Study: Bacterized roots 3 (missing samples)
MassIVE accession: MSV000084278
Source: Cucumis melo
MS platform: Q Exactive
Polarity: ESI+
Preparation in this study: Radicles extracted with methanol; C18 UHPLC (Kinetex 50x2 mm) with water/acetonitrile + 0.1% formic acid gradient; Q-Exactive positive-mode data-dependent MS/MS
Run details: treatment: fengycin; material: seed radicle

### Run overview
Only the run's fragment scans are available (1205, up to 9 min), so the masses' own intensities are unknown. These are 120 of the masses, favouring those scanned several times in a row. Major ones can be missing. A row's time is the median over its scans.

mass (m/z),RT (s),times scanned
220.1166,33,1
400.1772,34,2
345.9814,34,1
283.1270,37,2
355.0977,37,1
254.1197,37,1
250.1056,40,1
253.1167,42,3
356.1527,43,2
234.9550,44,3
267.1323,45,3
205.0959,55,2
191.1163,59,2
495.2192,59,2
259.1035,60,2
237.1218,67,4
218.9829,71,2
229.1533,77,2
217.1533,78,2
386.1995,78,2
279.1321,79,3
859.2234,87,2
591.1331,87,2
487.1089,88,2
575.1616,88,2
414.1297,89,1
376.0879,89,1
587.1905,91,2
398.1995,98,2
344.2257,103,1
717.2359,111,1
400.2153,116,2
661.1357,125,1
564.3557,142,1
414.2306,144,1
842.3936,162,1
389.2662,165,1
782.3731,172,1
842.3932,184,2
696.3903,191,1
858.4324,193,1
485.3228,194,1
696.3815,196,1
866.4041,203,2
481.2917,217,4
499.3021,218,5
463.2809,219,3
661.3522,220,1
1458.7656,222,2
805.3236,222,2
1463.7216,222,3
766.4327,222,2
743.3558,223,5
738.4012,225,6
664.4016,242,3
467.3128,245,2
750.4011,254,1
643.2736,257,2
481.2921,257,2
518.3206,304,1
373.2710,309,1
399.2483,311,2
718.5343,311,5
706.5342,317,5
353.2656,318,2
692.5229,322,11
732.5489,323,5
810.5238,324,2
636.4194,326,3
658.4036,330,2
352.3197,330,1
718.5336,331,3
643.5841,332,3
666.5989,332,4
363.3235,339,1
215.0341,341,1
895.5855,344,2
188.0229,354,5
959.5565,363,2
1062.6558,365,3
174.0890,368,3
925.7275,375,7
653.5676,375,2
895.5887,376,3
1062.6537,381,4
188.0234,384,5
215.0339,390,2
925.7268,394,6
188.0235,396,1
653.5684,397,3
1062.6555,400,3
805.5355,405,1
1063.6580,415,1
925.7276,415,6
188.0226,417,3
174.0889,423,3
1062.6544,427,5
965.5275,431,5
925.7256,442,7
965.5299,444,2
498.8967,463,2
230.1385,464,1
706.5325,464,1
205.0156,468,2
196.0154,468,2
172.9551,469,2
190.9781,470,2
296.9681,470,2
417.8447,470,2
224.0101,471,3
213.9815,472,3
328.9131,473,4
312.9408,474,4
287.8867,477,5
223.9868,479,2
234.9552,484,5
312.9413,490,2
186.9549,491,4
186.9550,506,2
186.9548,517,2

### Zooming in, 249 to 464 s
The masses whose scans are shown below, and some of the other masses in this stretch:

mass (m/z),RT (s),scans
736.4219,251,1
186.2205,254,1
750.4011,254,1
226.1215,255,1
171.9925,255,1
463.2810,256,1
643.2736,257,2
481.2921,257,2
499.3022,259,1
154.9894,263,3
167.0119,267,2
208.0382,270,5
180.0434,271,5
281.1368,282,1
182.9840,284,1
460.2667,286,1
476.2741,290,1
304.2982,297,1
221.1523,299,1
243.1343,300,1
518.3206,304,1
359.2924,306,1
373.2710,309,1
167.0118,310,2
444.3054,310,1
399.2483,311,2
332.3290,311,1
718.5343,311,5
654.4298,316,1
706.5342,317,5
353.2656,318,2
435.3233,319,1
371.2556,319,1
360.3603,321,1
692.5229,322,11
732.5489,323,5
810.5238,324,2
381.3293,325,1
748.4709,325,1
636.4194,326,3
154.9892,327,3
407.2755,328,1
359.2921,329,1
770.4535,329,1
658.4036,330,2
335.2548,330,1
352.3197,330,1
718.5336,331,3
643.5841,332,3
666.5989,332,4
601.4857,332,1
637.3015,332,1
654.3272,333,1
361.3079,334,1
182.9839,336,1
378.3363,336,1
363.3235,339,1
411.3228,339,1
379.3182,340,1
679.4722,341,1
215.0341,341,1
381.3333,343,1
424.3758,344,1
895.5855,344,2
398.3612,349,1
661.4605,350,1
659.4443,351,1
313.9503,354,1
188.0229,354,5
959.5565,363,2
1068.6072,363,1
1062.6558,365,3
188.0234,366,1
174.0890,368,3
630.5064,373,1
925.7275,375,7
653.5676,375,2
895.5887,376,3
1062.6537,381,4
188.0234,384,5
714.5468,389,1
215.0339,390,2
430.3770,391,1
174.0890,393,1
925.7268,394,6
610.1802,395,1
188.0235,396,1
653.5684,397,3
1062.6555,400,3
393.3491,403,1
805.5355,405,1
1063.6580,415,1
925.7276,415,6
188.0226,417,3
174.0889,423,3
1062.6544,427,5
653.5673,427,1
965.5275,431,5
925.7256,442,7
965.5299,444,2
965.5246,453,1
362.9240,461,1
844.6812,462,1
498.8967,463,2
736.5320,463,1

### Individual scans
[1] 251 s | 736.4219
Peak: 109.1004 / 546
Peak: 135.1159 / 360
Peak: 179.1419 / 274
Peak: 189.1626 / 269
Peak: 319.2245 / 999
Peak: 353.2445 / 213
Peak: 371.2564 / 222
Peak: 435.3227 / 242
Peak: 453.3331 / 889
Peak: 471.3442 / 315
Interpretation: Likely formula C39H58O12 ([M+NH4]+, ion C39H62NO12+).
Annotated peaks:
  109.1004 C8H13+
  135.1159 C10H15+
  179.1419 C12H19O+
  189.1626 C14H21+
  319.2245 C20H31O3+
  353.2445 C24H33O2+
  371.2564 C24H35O3+
  435.3227 C30H43O2+
  453.3331 C30H45O3+
  471.3442 C30H47O4+

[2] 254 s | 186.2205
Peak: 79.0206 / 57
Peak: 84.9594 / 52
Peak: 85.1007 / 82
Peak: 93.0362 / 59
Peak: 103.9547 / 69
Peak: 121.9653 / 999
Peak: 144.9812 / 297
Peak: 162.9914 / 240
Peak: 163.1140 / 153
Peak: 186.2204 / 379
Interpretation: Ion formula probably C12H28N+. Much of the strong signal is not assigned to this ion.

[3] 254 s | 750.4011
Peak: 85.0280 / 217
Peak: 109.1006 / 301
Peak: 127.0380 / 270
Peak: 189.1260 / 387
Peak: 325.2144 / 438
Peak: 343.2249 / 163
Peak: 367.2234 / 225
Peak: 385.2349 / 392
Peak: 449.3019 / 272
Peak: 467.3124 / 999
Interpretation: Likely formula C39H56O13 ([M+NH4]+, ion C39H60NO13+).
Ranked candidates for C39H56O13 [M+NH4]+:
  CC(C)=CC1CC(C)(O)C2C(CC3(C)C4CC=C5C(CC(OC6OC(COC(=O)CC(=O)O)C(O)C(O)C6O)C(=O)C5(C)C)C4(C)C(=O)CC23C)O1 (in silico) (17%)
  other (83%)
Annotated peaks:
  85.0280 C4H5O2+
  109.1006 C8H13+
  127.0380 C6H7O3+
  189.1260 C13H17O+
  325.2144 C22H29O2+
  343.2249 C22H31O3+
  367.2234 C24H31O3+
  385.2349 C24H33O4+
  449.3019 C30H41O3+
  467.3124 C30H43O4+

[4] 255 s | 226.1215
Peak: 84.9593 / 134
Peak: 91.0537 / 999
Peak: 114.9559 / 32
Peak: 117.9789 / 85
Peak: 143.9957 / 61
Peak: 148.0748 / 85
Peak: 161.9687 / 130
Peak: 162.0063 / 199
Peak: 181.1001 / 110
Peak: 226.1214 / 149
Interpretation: Ion formula probably C15H16NO+.
Annotated peaks:
  91.0537 C7H7+ loss of C8H9NO
  148.0748 C9H10NO+ loss of C6H6
  181.1001 C14H13+ loss of CH3NO
  226.1214 C15H16NO+ (precursor)

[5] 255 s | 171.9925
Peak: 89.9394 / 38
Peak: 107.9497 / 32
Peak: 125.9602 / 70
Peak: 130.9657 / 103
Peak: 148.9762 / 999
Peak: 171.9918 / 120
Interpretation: Reads as inorganic or metal-containing ion.

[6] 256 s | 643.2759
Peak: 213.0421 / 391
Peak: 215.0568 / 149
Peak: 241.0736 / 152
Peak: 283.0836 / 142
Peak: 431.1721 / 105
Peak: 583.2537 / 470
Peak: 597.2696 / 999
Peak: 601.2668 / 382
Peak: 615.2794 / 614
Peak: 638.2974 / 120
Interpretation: Formula candidates: C32H43N4O8S+, score 0.08. Neutral losses: C2H2O to 601.2668, CH2O2 to 597.2696.

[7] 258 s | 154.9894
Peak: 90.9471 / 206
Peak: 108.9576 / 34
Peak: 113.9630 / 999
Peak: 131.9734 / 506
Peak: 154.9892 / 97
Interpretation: Reads as inorganic or metal-containing ion.

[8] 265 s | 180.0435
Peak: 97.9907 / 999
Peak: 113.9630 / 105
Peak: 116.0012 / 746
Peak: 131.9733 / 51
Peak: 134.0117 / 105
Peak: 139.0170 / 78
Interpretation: Reads as calcium adduct ion (CaC6H10N3O+).

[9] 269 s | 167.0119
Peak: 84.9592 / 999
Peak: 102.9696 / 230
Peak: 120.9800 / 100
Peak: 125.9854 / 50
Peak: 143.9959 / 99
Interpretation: Reads as inorganic or metal-containing ion.

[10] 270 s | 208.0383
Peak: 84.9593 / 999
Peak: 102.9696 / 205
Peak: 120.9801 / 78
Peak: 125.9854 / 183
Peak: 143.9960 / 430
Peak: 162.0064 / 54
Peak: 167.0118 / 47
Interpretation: Reads as calcium adduct ion (CaC7H10N3O2+).

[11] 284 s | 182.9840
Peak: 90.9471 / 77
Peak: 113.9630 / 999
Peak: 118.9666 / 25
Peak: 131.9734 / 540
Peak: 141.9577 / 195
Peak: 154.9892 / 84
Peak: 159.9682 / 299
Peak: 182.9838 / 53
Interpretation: Reads as inorganic or metal-containing ion.

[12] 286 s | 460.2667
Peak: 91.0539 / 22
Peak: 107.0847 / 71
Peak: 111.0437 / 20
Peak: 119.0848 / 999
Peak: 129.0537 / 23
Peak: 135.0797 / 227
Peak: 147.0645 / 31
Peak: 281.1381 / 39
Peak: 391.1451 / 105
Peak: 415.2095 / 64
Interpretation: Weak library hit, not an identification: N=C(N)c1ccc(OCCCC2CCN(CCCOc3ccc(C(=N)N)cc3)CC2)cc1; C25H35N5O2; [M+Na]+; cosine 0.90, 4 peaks. Formula candidates: C26H38NO6+, score 0.82. If C26H38NO6+: assigned product ions: 415.2095 C24H31O6+, 135.0797 C9H11O+, 119.0848 C9H11+, 107.0847 C8H11+.

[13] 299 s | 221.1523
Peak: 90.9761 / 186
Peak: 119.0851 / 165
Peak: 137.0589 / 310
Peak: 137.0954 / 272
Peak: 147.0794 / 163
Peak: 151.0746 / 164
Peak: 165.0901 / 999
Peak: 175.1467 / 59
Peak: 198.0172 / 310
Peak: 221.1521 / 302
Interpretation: Tentatively 2,6-Di-tert-butyl-1,4-benzoquinone, CC(C)(C)C1=CC(=O)C=C(C(C)(C)C)C1=O (C14H20O2, [M+H]+).
Ranked candidates for C14H20O2 [M+H]+:
  2,6-Di-tert-butyl-1,4-benzoquinone, CC(C)(C)C1=CC(=O)C=C(C(C)(C)C)C1=O (63%)
  CC(C)(C)C1=CC(=O)C(C(C)(C)C)=CC1=O (7%)
  2,2,5,7,8-Pentamethyl-6-chromanol, Cc1c(C)c2c(c(C)c1O)CCC(C)(C)O2 (6%)
  2,6-di(butan-2-yl)cyclohexa-2,5-diene-1,4-dione, CCC(C)C1=CC(=O)C=C(C(C)CC)C1=O (4%)
  other (20%)
Annotated peaks:
  119.0851 C9H11+ loss of C5H10O2
  137.0589 C8H9O2+ loss of C6H12
  137.0954 C9H13O+ loss of C5H8O
  147.0794 C10H11O+ loss of C4H10O
  151.0746 C9H11O2+ loss of C5H10
  165.0901 C10H13O2+ loss of C4H8
  175.1467 C13H19+ loss of CH2O2
  221.1521 C14H21O2+ (precursor)

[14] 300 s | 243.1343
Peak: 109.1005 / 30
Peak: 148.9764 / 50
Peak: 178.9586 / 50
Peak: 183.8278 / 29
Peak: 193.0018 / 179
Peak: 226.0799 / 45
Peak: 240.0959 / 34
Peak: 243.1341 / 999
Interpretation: Comes out with scan 13, and together they fit one molecule, C14H20O2, as [M+H]+ there and [M+Na]+ here. That would make the ion C14H20NaO2+.

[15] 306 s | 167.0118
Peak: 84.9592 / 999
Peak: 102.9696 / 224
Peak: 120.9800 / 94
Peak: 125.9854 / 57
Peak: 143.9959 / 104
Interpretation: Reads as inorganic or metal-containing ion.

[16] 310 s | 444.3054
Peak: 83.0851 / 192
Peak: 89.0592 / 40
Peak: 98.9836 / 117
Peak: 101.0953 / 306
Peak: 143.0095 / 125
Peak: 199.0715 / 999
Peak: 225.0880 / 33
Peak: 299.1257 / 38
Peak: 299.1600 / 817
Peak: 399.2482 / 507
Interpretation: Likely formula C20H43O7P ([M+NH4]+, ion C20H47NO7P+).
Ranked candidates for C20H43O7P [M+NH4]+:
  CCCCCCOCCOP(=O)(OCCOCCCC)OCCOCCCC (in silico) (10%)
  other (90%)
Annotated peaks:
  83.0851 C6H11+
  98.9836 H4O4P+
  101.0953 C6H13O+
  143.0095 C2H8O5P+
  199.0715 C6H16O5P+
  299.1600 C12H28O6P+ loss of C8H19NO
  399.2482 C18H40O7P+ loss of C2H7N

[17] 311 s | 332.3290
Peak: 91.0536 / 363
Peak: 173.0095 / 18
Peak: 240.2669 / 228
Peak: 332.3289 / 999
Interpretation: Tentatively Benzyl-dimethyl-tetradecylammonium, CCCCCCCCCCCCCC[N+](C)(C)Cc1ccccc1 or a related isomer (C23H42N, [M]+).
Annotated peaks:
  91.0536 C7H7+
  240.2669 C16H34N+ loss of C7H8
  332.3289 C23H42N+ (precursor)

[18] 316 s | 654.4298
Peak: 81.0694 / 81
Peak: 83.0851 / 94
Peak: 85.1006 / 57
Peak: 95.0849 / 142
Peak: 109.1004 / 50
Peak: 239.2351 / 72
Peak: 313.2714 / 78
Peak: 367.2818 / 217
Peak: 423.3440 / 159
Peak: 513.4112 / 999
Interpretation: Ion formula probably C32H65NO10P+.
Annotated peaks:
  81.0694 C6H9+
  83.0851 C6H11+
  85.1006 C6H13+
  95.0849 C7H11+
  109.1004 C8H13+
  239.2351 C16H31O+
  313.2714 C19H37O3+
  367.2818 C22H39O4+
  423.3440 C26H47O4+
  513.4112 C30H57O6+ loss of C2H8NO4P

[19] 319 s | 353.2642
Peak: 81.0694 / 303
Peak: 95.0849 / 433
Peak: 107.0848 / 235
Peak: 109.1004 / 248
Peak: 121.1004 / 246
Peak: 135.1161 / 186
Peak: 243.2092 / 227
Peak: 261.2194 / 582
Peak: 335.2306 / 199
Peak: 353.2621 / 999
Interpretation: Formula candidates: C19H38NaO4+, score 0.09. Fragments with one fitting formula: 135.1161 C10H15+, 121.1004 C9H13+, 109.1004 C8H13+, 107.0848 C8H11+, 95.0849 C7H11+, 81.0694 C6H9+.

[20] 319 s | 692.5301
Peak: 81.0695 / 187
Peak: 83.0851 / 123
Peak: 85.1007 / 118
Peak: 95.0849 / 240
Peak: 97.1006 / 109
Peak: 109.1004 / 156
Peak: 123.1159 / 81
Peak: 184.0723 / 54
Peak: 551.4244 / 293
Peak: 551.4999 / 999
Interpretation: Fragments with one fitting formula: 123.1159 C9H15+, 109.1004 C8H13+, 97.1006 C7H13+, 95.0849 C7H11+, 85.1007 C6H13+, 83.0851 C6H11+, 81.0695 C6H9+.

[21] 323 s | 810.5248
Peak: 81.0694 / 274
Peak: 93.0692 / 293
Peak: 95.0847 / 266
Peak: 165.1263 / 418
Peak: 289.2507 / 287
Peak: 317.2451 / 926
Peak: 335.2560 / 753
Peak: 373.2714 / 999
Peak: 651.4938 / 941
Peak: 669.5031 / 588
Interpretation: Ion formula probably C44H77NO10P+. Class: Glycerophospholipids. A better scan would help confirm this.
Annotated peaks:
  81.0694 C6H9+
  93.0692 C7H9+
  95.0847 C7H11+
  165.1263 C11H17O+
  289.2507 C20H33O+
  317.2451 C21H33O2+
  335.2560 C21H35O3+
  373.2714 C24H37O3+
  651.4938 C42H67O5+

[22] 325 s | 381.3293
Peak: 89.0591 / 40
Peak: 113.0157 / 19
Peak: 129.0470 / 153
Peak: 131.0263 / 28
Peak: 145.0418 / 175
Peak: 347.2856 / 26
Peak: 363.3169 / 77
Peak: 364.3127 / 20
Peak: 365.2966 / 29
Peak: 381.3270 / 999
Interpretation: Fragments with one fitting formula: 89.0591 C4H9O2+. Commonly read as 89.0591 (polyethylene glycol unit), though other structures fit.

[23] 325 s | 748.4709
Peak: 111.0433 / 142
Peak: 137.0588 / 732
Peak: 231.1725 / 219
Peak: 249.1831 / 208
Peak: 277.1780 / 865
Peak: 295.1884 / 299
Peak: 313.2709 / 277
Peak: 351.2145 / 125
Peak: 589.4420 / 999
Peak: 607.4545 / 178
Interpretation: Ion formula probably C38H71NO11P+.
Annotated peaks:
  111.0433 C6H7O2+
  137.0588 C8H9O2+
  231.1725 C16H23O+
  249.1831 C16H25O2+
  277.1780 C17H25O3+
  295.1884 C17H27O4+
  313.2709 C19H37O3+
  351.2145 C20H31O5+
  589.4420 C36H61O6+
  607.4545 C36H63O7+ loss of C2H8NO4P

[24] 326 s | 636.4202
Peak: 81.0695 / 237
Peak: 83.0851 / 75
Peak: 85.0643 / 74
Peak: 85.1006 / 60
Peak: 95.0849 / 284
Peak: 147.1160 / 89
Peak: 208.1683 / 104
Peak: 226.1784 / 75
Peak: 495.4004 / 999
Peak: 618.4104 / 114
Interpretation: Tentatively the lipid PE 27:1;O (C32H62NO9P, [M+H]+).
Annotated peaks:
  81.0695 C6H9+
  83.0851 C6H11+
  85.0643 C5H9O+
  85.1006 C6H13+
  95.0849 C7H11+
  147.1160 C11H15+
  208.1683 C13H22NO+
  226.1784 C13H24NO2+
  495.4004 C30H55O5+ loss of C2H8NO4P
  618.4104 C32H61NO8P+ loss of H2O

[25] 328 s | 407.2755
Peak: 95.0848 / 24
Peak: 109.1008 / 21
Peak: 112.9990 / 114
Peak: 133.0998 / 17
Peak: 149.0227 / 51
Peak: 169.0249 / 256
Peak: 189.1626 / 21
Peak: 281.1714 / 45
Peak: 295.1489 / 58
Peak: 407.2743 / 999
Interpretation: Fragments with one fitting formula: 133.0998 C10H13+, 109.1008 C8H13+, 95.0848 C7H11+.

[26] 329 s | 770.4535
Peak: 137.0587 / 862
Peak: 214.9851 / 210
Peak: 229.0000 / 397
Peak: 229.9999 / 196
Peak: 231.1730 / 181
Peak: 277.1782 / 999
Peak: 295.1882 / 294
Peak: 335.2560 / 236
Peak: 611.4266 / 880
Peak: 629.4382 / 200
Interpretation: Fragments with one fitting formula: 137.0587 C8H9O2+.

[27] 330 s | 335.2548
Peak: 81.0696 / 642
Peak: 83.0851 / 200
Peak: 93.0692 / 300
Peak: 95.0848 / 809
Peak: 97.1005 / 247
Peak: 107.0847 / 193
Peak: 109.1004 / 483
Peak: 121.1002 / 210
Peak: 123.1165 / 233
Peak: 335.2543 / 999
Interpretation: Tentatively the lipid MG 18:3 (C21H36O4, [M+H-H2O]+).
Annotated peaks:
  81.0696 C6H9+
  83.0851 C6H11+
  93.0692 C7H9+
  95.0848 C7H11+
  97.1005 C7H13+
  107.0847 C8H11+
  109.1004 C8H13+
  121.1002 C9H13+
  123.1165 C9H15+
  335.2543 C21H35O3+ (precursor)

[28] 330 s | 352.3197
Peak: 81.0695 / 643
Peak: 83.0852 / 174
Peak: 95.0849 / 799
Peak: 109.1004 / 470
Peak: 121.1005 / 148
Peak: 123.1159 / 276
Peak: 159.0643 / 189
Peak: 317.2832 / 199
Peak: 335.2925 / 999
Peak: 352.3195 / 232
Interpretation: Tentatively the lipid FA 22:3 (C22H38O2, [M+NH4]+).
Annotated peaks:
  81.0695 C6H9+
  83.0852 C6H11+
  95.0849 C7H11+
  109.1004 C8H13+
  121.1005 C9H13+
  123.1159 C9H15+
  335.2925 C22H39O2+ loss of NH3
  352.3195 C22H42NO2+ (precursor)

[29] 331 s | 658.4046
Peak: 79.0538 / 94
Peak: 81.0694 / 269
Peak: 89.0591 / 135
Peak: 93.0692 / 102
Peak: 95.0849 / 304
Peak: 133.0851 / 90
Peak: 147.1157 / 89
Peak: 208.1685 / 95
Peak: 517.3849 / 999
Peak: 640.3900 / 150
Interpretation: Elutes with scan 24, and together they fit one molecule, C32H62NO9P, as [M+H]+ there and [M+Na]+ here. Without that clue: Ion formula probably C34H61NO9P+.
Annotated peaks:
  79.0538 C6H7+
  81.0694 C6H9+
  93.0692 C7H9+
  95.0849 C7H11+
  147.1157 C11H15+
  208.1685 C13H22NO+
  517.3849 C32H53O5+ loss of C2H8NO4P

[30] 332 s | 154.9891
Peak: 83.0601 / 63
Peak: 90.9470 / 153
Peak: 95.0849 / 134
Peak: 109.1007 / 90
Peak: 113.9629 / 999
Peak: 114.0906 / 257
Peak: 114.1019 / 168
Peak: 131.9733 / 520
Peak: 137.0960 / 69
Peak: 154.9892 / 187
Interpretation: Reads as iron adduct ion (FeC4H7N2O+). A better scan would help confirm this.

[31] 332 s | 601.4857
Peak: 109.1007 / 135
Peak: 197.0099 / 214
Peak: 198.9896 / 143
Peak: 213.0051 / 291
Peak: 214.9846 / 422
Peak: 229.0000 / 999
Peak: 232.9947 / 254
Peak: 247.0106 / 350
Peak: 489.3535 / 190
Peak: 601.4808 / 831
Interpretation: Fragments with one fitting formula: 109.1007 C8H13+.

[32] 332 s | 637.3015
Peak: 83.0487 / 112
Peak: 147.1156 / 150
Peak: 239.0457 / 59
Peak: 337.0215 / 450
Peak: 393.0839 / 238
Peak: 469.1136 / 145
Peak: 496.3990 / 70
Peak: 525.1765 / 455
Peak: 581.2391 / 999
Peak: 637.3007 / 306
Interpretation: Tentatively CC(C)(C)c1ccc(OP2(=O)OCC3(CO2)COP(=O)(Oc2ccc(C(C)(C)C)cc2C(C)(C)C)OC3)c(C(C)(C)C)c1 (C33H50O8P2, [M+H]+).
Ranked candidates for C33H50O8P2 [M+H]+:
  CC(C)(C)c1ccc(OP2(=O)OCC3(CO2)COP(=O)(Oc2ccc(C(C)(C)C)cc2C(C)(C)C)OC3)c(C(C)(C)C)c1 (64%)
  other (36%)
Annotated peaks:
  83.0487 C5H7O+
  147.1156 C11H15+
  239.0457 C11H12O4P+
  337.0215 C11H15O8P2+
  393.0839 C15H23O8P2+
  469.1136 C21H27O8P2+ loss of C12H24
  525.1765 C25H35O8P2+ loss of C8H16
  581.2391 C29H43O8P2+ loss of C4H8
  637.3007 C33H51O8P2+ (precursor)

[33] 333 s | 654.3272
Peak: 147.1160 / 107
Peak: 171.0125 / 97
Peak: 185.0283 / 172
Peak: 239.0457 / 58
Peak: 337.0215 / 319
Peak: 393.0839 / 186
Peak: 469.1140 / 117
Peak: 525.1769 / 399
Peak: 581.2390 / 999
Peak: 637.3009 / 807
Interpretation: Appears at about the same time as scan 32, and the two masses fit one molecule, C33H50O8P2, as [M+H]+ there and [M+NH4]+ here. Tentatively CC(C)(C)c1ccc(OP2(=O)OCC3(CO2)COP(=O)(Oc2ccc(C(C)(C)C)cc2C(C)(C)C)OC3)c(C(C)(C)C)c1 (C33H50O8P2, [M+NH4]+). Class: Organic phosphoric acids and derivatives.
Ranked candidates for C33H50O8P2 [M+NH4]+:
  CC(C)(C)c1ccc(OP2(=O)OCC3(CO2)COP(=O)(Oc2ccc(C(C)(C)C)cc2C(C)(C)C)OC3)c(C(C)(C)C)c1 (65%)
  other (35%)
Annotated peaks:
  147.1160 C11H15+
  239.0457 C11H12O4P+
  337.0215 C11H15O8P2+
  393.0839 C15H23O8P2+
  469.1140 C21H27O8P2+ loss of C12H27N
  525.1769 C25H35O8P2+ loss of C8H19N
  581.2390 C29H43O8P2+ loss of C4H11N
  637.3009 C33H51O8P2+ loss of NH3

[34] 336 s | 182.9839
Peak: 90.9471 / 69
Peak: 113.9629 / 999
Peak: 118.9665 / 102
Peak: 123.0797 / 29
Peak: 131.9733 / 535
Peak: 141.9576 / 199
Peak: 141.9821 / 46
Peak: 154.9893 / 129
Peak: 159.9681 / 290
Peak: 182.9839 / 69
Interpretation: Reads as inorganic or metal-containing ion.

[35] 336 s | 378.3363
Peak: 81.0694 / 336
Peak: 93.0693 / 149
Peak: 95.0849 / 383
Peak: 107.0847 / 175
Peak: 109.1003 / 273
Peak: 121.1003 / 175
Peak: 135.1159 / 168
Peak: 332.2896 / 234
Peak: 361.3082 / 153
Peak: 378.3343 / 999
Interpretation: Ion formula probably C24H44NO2+.
Annotated peaks:
  81.0694 C6H9+
  93.0693 C7H9+
  95.0849 C7H11+
  107.0847 C8H11+
  109.1003 C8H13+
  121.1003 C9H13+
  135.1159 C10H15+
  361.3082 C24H41O2+ loss of NH3
  378.3343 C24H44NO2+ (precursor)

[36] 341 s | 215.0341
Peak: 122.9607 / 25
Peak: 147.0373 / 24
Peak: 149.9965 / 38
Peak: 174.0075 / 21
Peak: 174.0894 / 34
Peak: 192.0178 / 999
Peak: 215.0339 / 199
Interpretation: Reads as iron adduct ion (FeC6H13N3O2+).

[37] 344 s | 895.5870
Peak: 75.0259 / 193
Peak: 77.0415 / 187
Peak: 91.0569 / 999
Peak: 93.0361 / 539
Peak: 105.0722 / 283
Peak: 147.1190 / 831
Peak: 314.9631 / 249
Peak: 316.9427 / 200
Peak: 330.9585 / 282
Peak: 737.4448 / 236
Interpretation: No confident match or formula.

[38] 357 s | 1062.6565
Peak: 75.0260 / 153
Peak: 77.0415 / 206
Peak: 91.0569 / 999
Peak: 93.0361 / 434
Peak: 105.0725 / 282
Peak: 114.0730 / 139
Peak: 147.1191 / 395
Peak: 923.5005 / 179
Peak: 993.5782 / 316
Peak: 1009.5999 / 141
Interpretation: Unknown.

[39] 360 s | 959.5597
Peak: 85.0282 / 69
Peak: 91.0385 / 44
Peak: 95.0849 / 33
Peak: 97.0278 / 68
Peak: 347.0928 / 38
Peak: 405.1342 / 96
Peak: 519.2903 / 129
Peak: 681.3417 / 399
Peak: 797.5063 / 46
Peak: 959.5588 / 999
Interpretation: Neutral losses: C6H10O5 to 797.5063. Fragments with one fitting formula: 97.0278 C5H5O2+, 95.0849 C7H11+, 91.0385 C3H7O3+, 85.0282 C4H5O2+.

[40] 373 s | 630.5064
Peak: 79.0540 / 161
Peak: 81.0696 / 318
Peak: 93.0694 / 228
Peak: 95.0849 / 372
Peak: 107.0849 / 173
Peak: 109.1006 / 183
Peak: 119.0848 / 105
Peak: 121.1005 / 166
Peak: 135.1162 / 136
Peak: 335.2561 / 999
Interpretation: Ion formula probably C39H68NO5+.
Annotated peaks:
  79.0540 C6H7+
  81.0696 C6H9+
  93.0694 C7H9+
  95.0849 C7H11+
  107.0849 C8H11+
  109.1006 C8H13+
  119.0848 C9H11+
  121.1005 C9H13+
  135.1162 C10H15+
  335.2561 C21H35O3+

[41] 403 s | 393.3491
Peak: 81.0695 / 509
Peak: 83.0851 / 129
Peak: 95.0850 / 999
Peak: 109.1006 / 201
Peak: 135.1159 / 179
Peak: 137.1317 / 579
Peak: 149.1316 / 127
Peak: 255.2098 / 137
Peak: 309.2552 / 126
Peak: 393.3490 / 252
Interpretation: Ion formula probably C29H45+.
Annotated peaks:
  81.0695 C6H9+
  83.0851 C6H11+
  95.0850 C7H11+
  109.1006 C8H13+
  135.1159 C10H15+
  137.1317 C10H17+
  149.1316 C11H17+
  255.2098 C19H27+ loss of C10H18
  309.2552 C23H33+ loss of C6H12
  393.3490 C29H45+ (precursor)

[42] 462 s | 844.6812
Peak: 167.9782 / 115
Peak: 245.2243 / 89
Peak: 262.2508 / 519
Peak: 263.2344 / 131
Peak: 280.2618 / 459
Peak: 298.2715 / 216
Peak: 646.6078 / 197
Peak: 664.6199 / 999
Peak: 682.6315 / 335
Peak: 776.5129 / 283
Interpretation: Likely formula C48H93NO10 ([M+H]+, ion C48H94NO10+). Class: Sphingolipids.
Annotated peaks:
  245.2243 C18H29+
  262.2508 C18H32N+
  263.2344 C18H31O+
  280.2618 C18H34NO+
  298.2715 C18H36NO2+
  646.6078 C42H80NO3+ loss of C6H14O7
  664.6199 C42H82NO4+ loss of C6H12O6
  682.6315 C42H84NO5+ loss of C6H10O5

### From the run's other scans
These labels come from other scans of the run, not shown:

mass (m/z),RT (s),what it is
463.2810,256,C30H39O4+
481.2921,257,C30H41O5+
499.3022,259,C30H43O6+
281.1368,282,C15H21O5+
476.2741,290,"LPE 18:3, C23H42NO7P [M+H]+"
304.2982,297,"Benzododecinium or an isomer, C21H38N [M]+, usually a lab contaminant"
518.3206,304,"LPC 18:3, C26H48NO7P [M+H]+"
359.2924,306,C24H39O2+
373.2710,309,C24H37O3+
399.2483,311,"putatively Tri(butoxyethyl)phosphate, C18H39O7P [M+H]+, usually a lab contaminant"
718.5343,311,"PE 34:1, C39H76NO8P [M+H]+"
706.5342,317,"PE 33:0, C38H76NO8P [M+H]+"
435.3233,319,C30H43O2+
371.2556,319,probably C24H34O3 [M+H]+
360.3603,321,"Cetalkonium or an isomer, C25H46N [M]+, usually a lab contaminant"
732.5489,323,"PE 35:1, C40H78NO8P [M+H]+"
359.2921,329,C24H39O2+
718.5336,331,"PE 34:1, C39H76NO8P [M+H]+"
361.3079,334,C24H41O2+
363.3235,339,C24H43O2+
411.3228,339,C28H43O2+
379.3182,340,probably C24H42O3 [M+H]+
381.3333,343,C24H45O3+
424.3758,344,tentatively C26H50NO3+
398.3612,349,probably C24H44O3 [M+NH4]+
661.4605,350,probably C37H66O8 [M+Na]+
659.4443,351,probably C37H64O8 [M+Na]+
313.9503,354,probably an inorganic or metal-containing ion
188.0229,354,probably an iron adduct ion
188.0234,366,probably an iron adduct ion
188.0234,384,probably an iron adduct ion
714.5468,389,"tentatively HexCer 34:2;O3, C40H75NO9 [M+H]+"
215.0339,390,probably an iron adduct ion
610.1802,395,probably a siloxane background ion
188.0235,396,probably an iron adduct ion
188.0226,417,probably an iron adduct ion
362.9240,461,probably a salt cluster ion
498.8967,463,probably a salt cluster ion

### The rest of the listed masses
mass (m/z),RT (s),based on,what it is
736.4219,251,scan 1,probably C39H58O12 [M+NH4]+
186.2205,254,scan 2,tentatively C12H28N+ (the spectrum may be mixed)
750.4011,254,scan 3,probably C39H56O13 [M+NH4]+
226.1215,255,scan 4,tentatively C15H16NO+
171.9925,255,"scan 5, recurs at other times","probably an inorganic or metal-containing ion (perhaps background, or a peak's tail)"
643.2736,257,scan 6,unknown
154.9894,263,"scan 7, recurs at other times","probably an inorganic or metal-containing ion (perhaps background, or a peak's tail)"
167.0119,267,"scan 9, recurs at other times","probably an inorganic or metal-containing ion (perhaps background, or a peak's tail)"
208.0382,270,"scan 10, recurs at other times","probably a calcium adduct ion (perhaps background, or a peak's tail)"
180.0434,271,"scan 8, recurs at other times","probably a calcium adduct ion (perhaps background, or a peak's tail)"
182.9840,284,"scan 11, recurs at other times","probably an inorganic or metal-containing ion (perhaps background, or a peak's tail)"
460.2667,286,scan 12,unknown
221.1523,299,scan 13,"tentatively 2,6-Di-tert-butyl-1,4-benzoquinone, C14H20O2 [M+H]+, usually a lab contaminant"
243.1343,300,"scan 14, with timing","probably [M+Na]+ of the molecule that gives 221.1523 (tentatively 2,6-Di-tert-butyl-1,4-benzoquinone), usually a lab contaminant"
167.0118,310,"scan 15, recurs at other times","probably an inorganic or metal-containing ion (perhaps background, or a peak's tail)"
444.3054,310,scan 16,probably C20H43O7P [M+NH4]+
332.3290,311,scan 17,"tentatively Benzyl-dimethyl-tetradecylammonium or an isomer, C23H42N [M]+, usually a lab contaminant"
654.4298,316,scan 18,tentatively C32H65NO10P+
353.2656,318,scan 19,unknown
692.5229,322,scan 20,unknown
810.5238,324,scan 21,tentatively C44H77NO10P+
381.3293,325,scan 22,unknown
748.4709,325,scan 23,tentatively C38H71NO11P+
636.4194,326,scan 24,"tentatively PE 27:1;O, C32H62NO9P [M+H]+"
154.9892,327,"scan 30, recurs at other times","probably an iron adduct ion (perhaps background, or a peak's tail)"
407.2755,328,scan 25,unknown
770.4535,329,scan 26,unknown
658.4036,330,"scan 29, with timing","tentatively C34H61NO9P+, though it may just be [M+Na]+ of the molecule that gives 636.4194 (tentatively PE 27:1;O)"
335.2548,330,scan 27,"tentatively MG 18:3, C21H36O4 [M+H-H2O]+"
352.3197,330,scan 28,"tentatively FA 22:3, C22H38O2 [M+NH4]+"
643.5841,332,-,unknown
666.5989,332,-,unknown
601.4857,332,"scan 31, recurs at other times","unknown (perhaps background, or a peak's tail)"
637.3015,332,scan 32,"tentatively CC(C)(C)c1ccc(OP2(=O)OCC3(CO2)COP(=O)(Oc2ccc(C(C)(C)C)cc2C(C)(C)C)OC3)c(C(C)(C)C)c1, C33H50O8P2 [M+H]+, usually a lab contaminant"
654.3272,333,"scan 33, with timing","probably [M+NH4]+ of the molecule that gives 637.3015 (C33H50O8P2), usually a lab contaminant"
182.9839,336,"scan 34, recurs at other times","probably an inorganic or metal-containing ion (perhaps background, or a peak's tail)"
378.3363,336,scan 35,tentatively C24H44NO2+
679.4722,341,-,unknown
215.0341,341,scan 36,probably an iron adduct ion
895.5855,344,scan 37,unknown
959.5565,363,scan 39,unknown
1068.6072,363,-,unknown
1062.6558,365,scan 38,unknown
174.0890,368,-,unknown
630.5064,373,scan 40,tentatively C39H68NO5+
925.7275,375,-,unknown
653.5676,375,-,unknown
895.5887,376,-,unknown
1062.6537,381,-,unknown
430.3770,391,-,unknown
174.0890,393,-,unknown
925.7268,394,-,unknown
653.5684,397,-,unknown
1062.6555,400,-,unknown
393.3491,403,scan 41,tentatively C29H45+
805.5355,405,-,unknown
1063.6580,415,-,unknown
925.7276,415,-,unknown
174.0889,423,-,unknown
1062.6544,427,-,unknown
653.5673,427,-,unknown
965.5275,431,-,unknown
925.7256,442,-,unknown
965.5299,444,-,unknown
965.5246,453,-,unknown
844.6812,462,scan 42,probably C48H93NO10 [M+H]+
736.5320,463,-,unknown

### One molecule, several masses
- At 299 s, 2 masses probably come from one molecule, tentatively 2,6-Di-tert-butyl-1,4-benzoquinone (C14H20O2), usually a lab contaminant: 221.1523 [M+H]+ and 243.1343 [M+Na]+.
- At 332 s, 2 masses probably come from one molecule, tentatively CC(C)(C)c1ccc(OP2(=O)OCC3(CO2)COP(=O)(Oc2ccc(C(C)(C)C)cc2C(C)(C)C)OC3)c(C(C)(C)C)c1 (C33H50O8P2), usually a lab contaminant: 637.3015 [M+H]+ and 654.3272 [M+NH4]+.